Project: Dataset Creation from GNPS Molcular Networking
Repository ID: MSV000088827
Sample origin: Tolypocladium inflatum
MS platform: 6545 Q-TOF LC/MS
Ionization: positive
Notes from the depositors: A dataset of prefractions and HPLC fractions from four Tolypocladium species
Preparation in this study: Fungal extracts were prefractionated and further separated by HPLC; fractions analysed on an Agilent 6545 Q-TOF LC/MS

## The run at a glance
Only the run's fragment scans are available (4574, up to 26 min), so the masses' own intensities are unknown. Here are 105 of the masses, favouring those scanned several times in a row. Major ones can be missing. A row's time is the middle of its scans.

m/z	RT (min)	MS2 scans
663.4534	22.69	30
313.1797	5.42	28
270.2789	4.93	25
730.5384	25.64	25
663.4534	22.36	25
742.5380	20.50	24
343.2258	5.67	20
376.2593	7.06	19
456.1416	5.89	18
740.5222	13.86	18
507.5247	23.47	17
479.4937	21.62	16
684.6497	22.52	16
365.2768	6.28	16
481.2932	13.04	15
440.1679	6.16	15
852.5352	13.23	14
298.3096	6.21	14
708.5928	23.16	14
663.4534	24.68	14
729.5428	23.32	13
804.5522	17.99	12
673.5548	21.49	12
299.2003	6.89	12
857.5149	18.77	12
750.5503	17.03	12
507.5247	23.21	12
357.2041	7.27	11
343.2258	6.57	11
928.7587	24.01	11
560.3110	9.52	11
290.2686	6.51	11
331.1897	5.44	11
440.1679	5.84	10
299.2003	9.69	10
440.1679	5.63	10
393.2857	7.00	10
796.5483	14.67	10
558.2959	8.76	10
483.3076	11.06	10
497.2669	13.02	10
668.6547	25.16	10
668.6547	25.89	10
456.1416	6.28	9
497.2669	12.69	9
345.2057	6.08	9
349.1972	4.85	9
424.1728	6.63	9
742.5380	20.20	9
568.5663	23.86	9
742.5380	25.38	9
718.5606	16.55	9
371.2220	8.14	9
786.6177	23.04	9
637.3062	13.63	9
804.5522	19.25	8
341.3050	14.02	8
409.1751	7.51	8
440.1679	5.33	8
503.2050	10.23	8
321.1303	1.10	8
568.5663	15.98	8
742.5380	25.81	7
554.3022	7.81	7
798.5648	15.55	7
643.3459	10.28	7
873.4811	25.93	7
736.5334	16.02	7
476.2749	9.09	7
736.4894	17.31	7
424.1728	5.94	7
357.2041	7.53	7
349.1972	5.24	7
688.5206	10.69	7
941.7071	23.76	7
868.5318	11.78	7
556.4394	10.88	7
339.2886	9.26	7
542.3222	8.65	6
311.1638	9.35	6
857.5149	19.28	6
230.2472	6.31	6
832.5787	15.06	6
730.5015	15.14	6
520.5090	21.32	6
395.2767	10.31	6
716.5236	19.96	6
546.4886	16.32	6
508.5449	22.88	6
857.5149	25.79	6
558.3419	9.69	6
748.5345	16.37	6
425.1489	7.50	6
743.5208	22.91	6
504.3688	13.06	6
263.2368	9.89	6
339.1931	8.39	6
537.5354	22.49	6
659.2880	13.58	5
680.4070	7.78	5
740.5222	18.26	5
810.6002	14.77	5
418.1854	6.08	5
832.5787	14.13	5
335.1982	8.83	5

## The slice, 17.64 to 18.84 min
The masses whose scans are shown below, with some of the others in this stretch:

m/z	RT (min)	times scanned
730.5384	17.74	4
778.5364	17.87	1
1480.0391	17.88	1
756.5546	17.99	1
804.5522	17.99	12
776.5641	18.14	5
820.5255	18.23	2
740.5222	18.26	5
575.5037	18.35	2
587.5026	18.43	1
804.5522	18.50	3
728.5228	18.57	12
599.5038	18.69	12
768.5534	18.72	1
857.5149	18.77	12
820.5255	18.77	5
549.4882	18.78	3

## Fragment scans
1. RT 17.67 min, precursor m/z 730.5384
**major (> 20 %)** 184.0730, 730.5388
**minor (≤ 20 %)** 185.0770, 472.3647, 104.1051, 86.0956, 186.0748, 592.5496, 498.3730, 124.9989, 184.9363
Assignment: PC 32:2, C40H76NO8P, [M+H]+; phosphatidylcholine by its class-specific fragments.
Peaks: 184.0730 C5H15NO4P+; 730.5388 C40H77NO8P+ (precursor)

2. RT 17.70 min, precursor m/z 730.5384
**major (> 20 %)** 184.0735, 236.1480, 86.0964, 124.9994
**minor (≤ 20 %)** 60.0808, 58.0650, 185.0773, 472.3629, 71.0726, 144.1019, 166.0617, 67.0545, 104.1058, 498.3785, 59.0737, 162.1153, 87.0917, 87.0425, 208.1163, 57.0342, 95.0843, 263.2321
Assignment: Level 3: PC 32:2 | C40H76NO8P | [M+H]+.
Peaks: 58.0650 C3H8N+; 60.0808 C3H10N+; 86.0964 C5H12N+; 124.9994 C2H6O4P+; 144.1019 C7H14NO2+; 184.0735 C5H15NO4P+

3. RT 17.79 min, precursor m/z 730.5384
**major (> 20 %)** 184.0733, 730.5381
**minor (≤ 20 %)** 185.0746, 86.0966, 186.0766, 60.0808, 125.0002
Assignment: PC 32:2, C40H76NO8P, [M+H]+; phosphatidylcholine by its class-specific fragments.
Peaks: 184.0733 C5H15NO4P+; 730.5381 C40H77NO8P+ (precursor)

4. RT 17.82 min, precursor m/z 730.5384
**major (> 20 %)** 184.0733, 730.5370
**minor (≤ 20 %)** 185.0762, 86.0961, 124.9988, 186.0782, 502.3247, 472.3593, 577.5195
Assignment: Lipid: PC 32:2 (C40H76NO8P, [M+H]+).
Peaks: 184.0733 C5H15NO4P+; 730.5370 C40H77NO8P+ (precursor)

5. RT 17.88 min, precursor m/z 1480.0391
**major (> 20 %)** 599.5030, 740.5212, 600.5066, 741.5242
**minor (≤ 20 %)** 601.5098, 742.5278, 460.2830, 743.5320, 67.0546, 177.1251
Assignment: The ion is C82H149N2O16P2+. Another ion of the same compound would help confirm this. Much of the strong signal is not assigned to this ion.

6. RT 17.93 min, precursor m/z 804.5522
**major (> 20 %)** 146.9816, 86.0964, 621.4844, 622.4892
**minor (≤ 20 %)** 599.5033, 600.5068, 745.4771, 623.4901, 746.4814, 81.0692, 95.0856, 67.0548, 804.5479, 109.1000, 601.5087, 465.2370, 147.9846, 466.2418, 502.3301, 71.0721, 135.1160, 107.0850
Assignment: Ion C44H80NNaO8P+, likely [M+Na]+ of C44H80NO8P; structure open. Estimated probability 0.94. Likely class: Glycerophospholipids.
Peaks: 81.0692 C6H9+; 86.0964 C5H12N+; 146.9816 C2H5NaO4P+; 599.5033 C39H67O4+; 745.4771 C41H71NaO8P+ (loss of C3H9N); 804.5479 C44H80NNaO8P+ (precursor)

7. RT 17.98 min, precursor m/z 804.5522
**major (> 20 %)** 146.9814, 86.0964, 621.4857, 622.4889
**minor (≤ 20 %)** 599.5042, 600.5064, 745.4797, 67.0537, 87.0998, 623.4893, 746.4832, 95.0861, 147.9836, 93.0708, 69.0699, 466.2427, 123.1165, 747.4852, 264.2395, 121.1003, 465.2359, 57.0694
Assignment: Ion C44H80NNaO8P+, likely [M+Na]+ of C44H80NO8P; structure open. Estimated probability 0.92. Likely class: Glycerophospholipids.
Peaks: 67.0537 C5H7+; 86.0964 C5H12N+; 95.0861 C7H11+; 146.9814 C2H5NaO4P+; 599.5042 C39H67O4+; 745.4797 C41H71NaO8P+ (loss of C3H9N)

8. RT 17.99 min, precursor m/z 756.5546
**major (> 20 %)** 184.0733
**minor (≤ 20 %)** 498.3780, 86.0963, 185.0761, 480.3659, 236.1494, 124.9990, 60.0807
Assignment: Level 3: PC 34:3 | C42H78NO8P | [M+H]+.
Peaks: 86.0963 C5H12N+; 184.0733 C5H15NO4P+

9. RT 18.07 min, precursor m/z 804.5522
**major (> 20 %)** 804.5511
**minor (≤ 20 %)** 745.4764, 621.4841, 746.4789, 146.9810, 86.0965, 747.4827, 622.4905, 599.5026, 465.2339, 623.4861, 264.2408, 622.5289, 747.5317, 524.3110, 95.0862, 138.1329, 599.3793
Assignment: The ion is C44H80NNaO8P+. Estimated probability 0.99.
Peaks: 86.0965 C5H12N+; 95.0862 C7H11+; 146.9810 C2H5NaO4P+; 524.3110 C26H48NNaO6P+; 622.5289 C36H74NNaO3P+; 745.4764 C41H71NaO8P+ (loss of C3H9N); 804.5511 C44H80NNaO8P+ (precursor)

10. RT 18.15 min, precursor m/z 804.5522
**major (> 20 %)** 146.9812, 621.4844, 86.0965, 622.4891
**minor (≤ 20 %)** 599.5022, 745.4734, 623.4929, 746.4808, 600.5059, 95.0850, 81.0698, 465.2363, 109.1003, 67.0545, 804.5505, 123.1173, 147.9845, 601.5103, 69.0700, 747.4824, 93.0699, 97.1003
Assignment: Ion C44H80NNaO8P+, likely [M+Na]+ of C44H80NO8P; structure open. Estimated probability 0.94. Likely class: Glycerophospholipids.
Peaks: 67.0545 C5H7+; 81.0698 C6H9+; 86.0965 C5H12N+; 95.0850 C7H11+; 109.1003 C8H13+; 146.9812 C2H5NaO4P+; 804.5505 C44H80NNaO8P+ (precursor)

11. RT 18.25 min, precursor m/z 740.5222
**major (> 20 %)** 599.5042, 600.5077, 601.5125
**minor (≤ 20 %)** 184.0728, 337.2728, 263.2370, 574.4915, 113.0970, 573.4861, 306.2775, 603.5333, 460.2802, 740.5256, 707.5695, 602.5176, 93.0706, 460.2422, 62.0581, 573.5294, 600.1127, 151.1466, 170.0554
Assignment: The ion is C41H75NO8P+. Estimated probability 1.00. Likely class: Glycerophospholipids.
Peaks: 184.0728 C5H15NO4P+; 263.2370 C18H31O+; 599.5042 C39H67O4+; 740.5256 C41H75NO8P+ (precursor)

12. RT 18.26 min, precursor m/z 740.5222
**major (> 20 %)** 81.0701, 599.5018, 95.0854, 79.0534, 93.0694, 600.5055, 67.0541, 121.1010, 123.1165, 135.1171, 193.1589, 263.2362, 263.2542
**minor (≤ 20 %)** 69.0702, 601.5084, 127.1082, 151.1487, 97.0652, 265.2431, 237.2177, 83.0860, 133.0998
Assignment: Level 3: PE 36:4 | C41H74NO8P | [M+H]+.
Peaks: 67.0541 C5H7+; 69.0702 C5H9+; 79.0534 C6H7+; 81.0701 C6H9+; 83.0860 C6H11+; 93.0694 C7H9+; 95.0854 C7H11+; 97.0652 C6H9O+; 121.1010 C9H13+; 123.1165 C9H15+; 135.1171 C10H15+; 151.1487 C11H19+; 193.1589 C13H21O+; 263.2362 C18H31O+

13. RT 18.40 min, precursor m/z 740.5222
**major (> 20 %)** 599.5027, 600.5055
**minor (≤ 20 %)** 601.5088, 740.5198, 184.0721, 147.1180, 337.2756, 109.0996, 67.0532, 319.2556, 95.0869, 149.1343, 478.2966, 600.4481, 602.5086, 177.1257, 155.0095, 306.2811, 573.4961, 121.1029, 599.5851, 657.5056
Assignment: The ion is C41H75NO8P+. Estimated probability 1.00. Likely class: Glycerophospholipids.
Peaks: 599.5027 C39H67O4+; 740.5198 C41H75NO8P+ (precursor)

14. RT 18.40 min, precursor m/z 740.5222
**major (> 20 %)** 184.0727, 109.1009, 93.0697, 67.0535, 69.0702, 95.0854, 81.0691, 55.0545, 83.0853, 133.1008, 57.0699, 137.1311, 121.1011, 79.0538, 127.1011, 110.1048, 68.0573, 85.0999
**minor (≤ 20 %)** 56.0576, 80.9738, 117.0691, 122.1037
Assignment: The ion is C41H75NO8P+. Estimated probability 0.93. Likely class: Glycerophospholipids.
Peaks: 55.0545 C4H7+; 57.0699 C4H9+; 67.0535 C5H7+; 69.0702 C5H9+; 79.0538 C6H7+; 80.9738 H2O3P+; 81.0691 C6H9+; 83.0853 C6H11+; 93.0697 C7H9+; 95.0854 C7H11+; 109.1009 C8H13+; 117.0691 C9H9+; 121.1011 C9H13+; 133.1008 C10H13+; 184.0727 C5H15NO4P+

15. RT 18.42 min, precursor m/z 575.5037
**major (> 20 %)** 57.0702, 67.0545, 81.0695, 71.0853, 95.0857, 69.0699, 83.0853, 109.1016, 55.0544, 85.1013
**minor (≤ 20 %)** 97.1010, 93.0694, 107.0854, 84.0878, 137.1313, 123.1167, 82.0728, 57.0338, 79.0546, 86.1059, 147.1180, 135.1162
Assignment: Ion C37H67O4+, likely [M+H-H2O]+ of C37H68O5; structure open. Estimated probability 0.92. Likely class: Glycerolipids.
Peaks: 55.0544 C4H7+; 57.0338 C3H5O+; 57.0702 C4H9+; 67.0545 C5H7+; 69.0699 C5H9+; 71.0853 C5H11+; 79.0546 C6H7+; 81.0695 C6H9+; 83.0853 C6H11+; 85.1013 C6H13+; 93.0694 C7H9+; 95.0857 C7H11+; 97.1010 C7H13+; 107.0854 C8H11+; 109.1016 C8H13+; 123.1167 C9H15+; 135.1162 C10H15+

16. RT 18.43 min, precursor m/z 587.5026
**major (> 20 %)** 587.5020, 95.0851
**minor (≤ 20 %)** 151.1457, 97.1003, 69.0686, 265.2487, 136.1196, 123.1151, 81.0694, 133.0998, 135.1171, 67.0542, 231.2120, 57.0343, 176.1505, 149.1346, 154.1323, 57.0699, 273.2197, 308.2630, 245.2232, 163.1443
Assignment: Fragments with one fitting formula: 163.1443 C7H19N2O2+, 135.1171 C10H15+, 67.0542 C5H7+, 57.0699 C4H9+. No formula scored well. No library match.

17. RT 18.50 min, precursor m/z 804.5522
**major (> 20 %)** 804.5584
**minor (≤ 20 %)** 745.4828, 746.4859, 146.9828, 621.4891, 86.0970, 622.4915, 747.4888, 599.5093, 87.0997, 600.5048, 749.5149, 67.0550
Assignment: PC 36:4, C44H80NO8P, [M+Na]+ (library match).
Peaks: 86.0970 C5H12N+; 146.9828 C2H5NaO4P+; 621.4891 C41H65O4+; 746.4859 C41H72NaO8P+•; 804.5584 C44H80NNaO8P+ (precursor)

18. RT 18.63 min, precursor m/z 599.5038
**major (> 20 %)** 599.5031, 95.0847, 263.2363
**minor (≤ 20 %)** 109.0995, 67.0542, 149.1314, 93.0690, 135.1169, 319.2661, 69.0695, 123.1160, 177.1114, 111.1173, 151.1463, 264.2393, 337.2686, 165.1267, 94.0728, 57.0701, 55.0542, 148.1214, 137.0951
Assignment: Ion formula probably C39H67O4+. Estimated probability 0.73.
Peaks: 55.0542 C4H7+; 57.0701 C4H9+; 67.0542 C5H7+; 69.0695 C5H9+; 93.0690 C7H9+; 95.0847 C7H11+; 111.1173 C8H15+; 123.1160 C9H15+; 135.1169 C10H15+; 165.1267 C11H17O+; 263.2363 C18H31O+; 599.5031 C39H67O4+ (precursor)

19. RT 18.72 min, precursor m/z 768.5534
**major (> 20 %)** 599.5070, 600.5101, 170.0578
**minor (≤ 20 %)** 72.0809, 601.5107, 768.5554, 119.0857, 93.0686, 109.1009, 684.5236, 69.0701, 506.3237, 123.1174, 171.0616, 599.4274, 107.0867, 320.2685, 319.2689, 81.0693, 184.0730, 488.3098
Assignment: Tentatively CCCCCC=CCC=CCCCCCCCC(=O)OCC(COP(=O)(O)OCCN(C)C)OC(=O)CCCCCCCC=CCC=CCCCCC or a related isomer (C43H78NO8P, [M+H]+). Estimated probability 0.61. Likely class: Glycerophospholipids.
Peaks: 72.0809 C4H10N+; 170.0578 C4H13NO4P+; 599.5070 C42H65NO+•; 768.5554 C43H79NO8P+ (precursor)

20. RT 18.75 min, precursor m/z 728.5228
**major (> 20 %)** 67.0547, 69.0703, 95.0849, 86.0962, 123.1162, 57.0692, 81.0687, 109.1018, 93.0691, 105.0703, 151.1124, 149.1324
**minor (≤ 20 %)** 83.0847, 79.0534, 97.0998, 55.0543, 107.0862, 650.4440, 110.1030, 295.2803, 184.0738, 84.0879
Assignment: Ion formula probably C40H75NO8P+. Estimated probability 0.76.
Peaks: 55.0543 C4H7+; 57.0692 C4H9+; 67.0547 C5H7+; 69.0703 C5H9+; 79.0534 C6H7+; 83.0847 C6H11+; 86.0962 C5H12N+; 93.0691 C7H9+; 95.0849 C7H11+; 105.0703 C8H9+; 107.0862 C8H11+; 109.1018 C8H13+; 123.1162 C9H15+; 149.1324 C11H17+; 151.1124 C10H15O+; 184.0738 C5H15NO4P+

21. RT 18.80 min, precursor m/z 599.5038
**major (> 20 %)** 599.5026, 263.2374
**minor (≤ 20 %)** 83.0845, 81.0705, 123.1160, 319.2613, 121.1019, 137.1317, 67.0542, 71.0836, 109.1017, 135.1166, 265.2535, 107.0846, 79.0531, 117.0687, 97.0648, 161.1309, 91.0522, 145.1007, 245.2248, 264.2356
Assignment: Ion formula probably C39H67O4+. Estimated probability 0.87.
Peaks: 67.0542 C5H7+; 81.0705 C6H9+; 97.0648 C6H9O+; 109.1017 C8H13+; 121.1019 C9H13+; 123.1160 C9H15+; 135.1166 C10H15+; 137.1317 C10H17+; 145.1007 C11H13+; 263.2374 C18H31O+; 265.2535 C18H33O+; 599.5026 C39H67O4+ (precursor)

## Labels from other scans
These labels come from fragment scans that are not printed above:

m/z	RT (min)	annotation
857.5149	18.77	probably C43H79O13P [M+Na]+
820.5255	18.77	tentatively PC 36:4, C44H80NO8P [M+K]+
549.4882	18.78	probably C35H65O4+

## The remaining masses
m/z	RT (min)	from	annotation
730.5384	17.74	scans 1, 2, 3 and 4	PC 32:2, C40H76NO8P [M+H]+
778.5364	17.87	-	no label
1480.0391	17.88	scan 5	probably C82H149N2O16P2+ (the spectrum may be mixed)
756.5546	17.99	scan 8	PC 34:3, C42H78NO8P [M+H]+
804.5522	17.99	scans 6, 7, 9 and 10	probably C44H80NO8P [M+Na]+
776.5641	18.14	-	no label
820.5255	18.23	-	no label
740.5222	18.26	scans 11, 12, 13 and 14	PE 36:4, C41H74NO8P [M+H]+
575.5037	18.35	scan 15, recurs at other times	probably C37H68O5 [M+H-H2O]+ (perhaps background, or a peak's tail)
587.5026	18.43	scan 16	no label
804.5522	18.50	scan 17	putatively PC 36:4, C44H80NO8P [M+Na]+
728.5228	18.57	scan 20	tentatively C40H75NO8P+
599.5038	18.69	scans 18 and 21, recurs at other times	tentatively C39H67O4+ (perhaps background, or a peak's tail)
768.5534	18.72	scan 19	tentatively CCCCCC=CCC=CCCCCCCCC(=O)OCC(COP(=O)(O)OCCN(C)C)OC(=O)CCCCCCCC=CCC=CCCCCC or an isomer, C43H78NO8P [M+H]+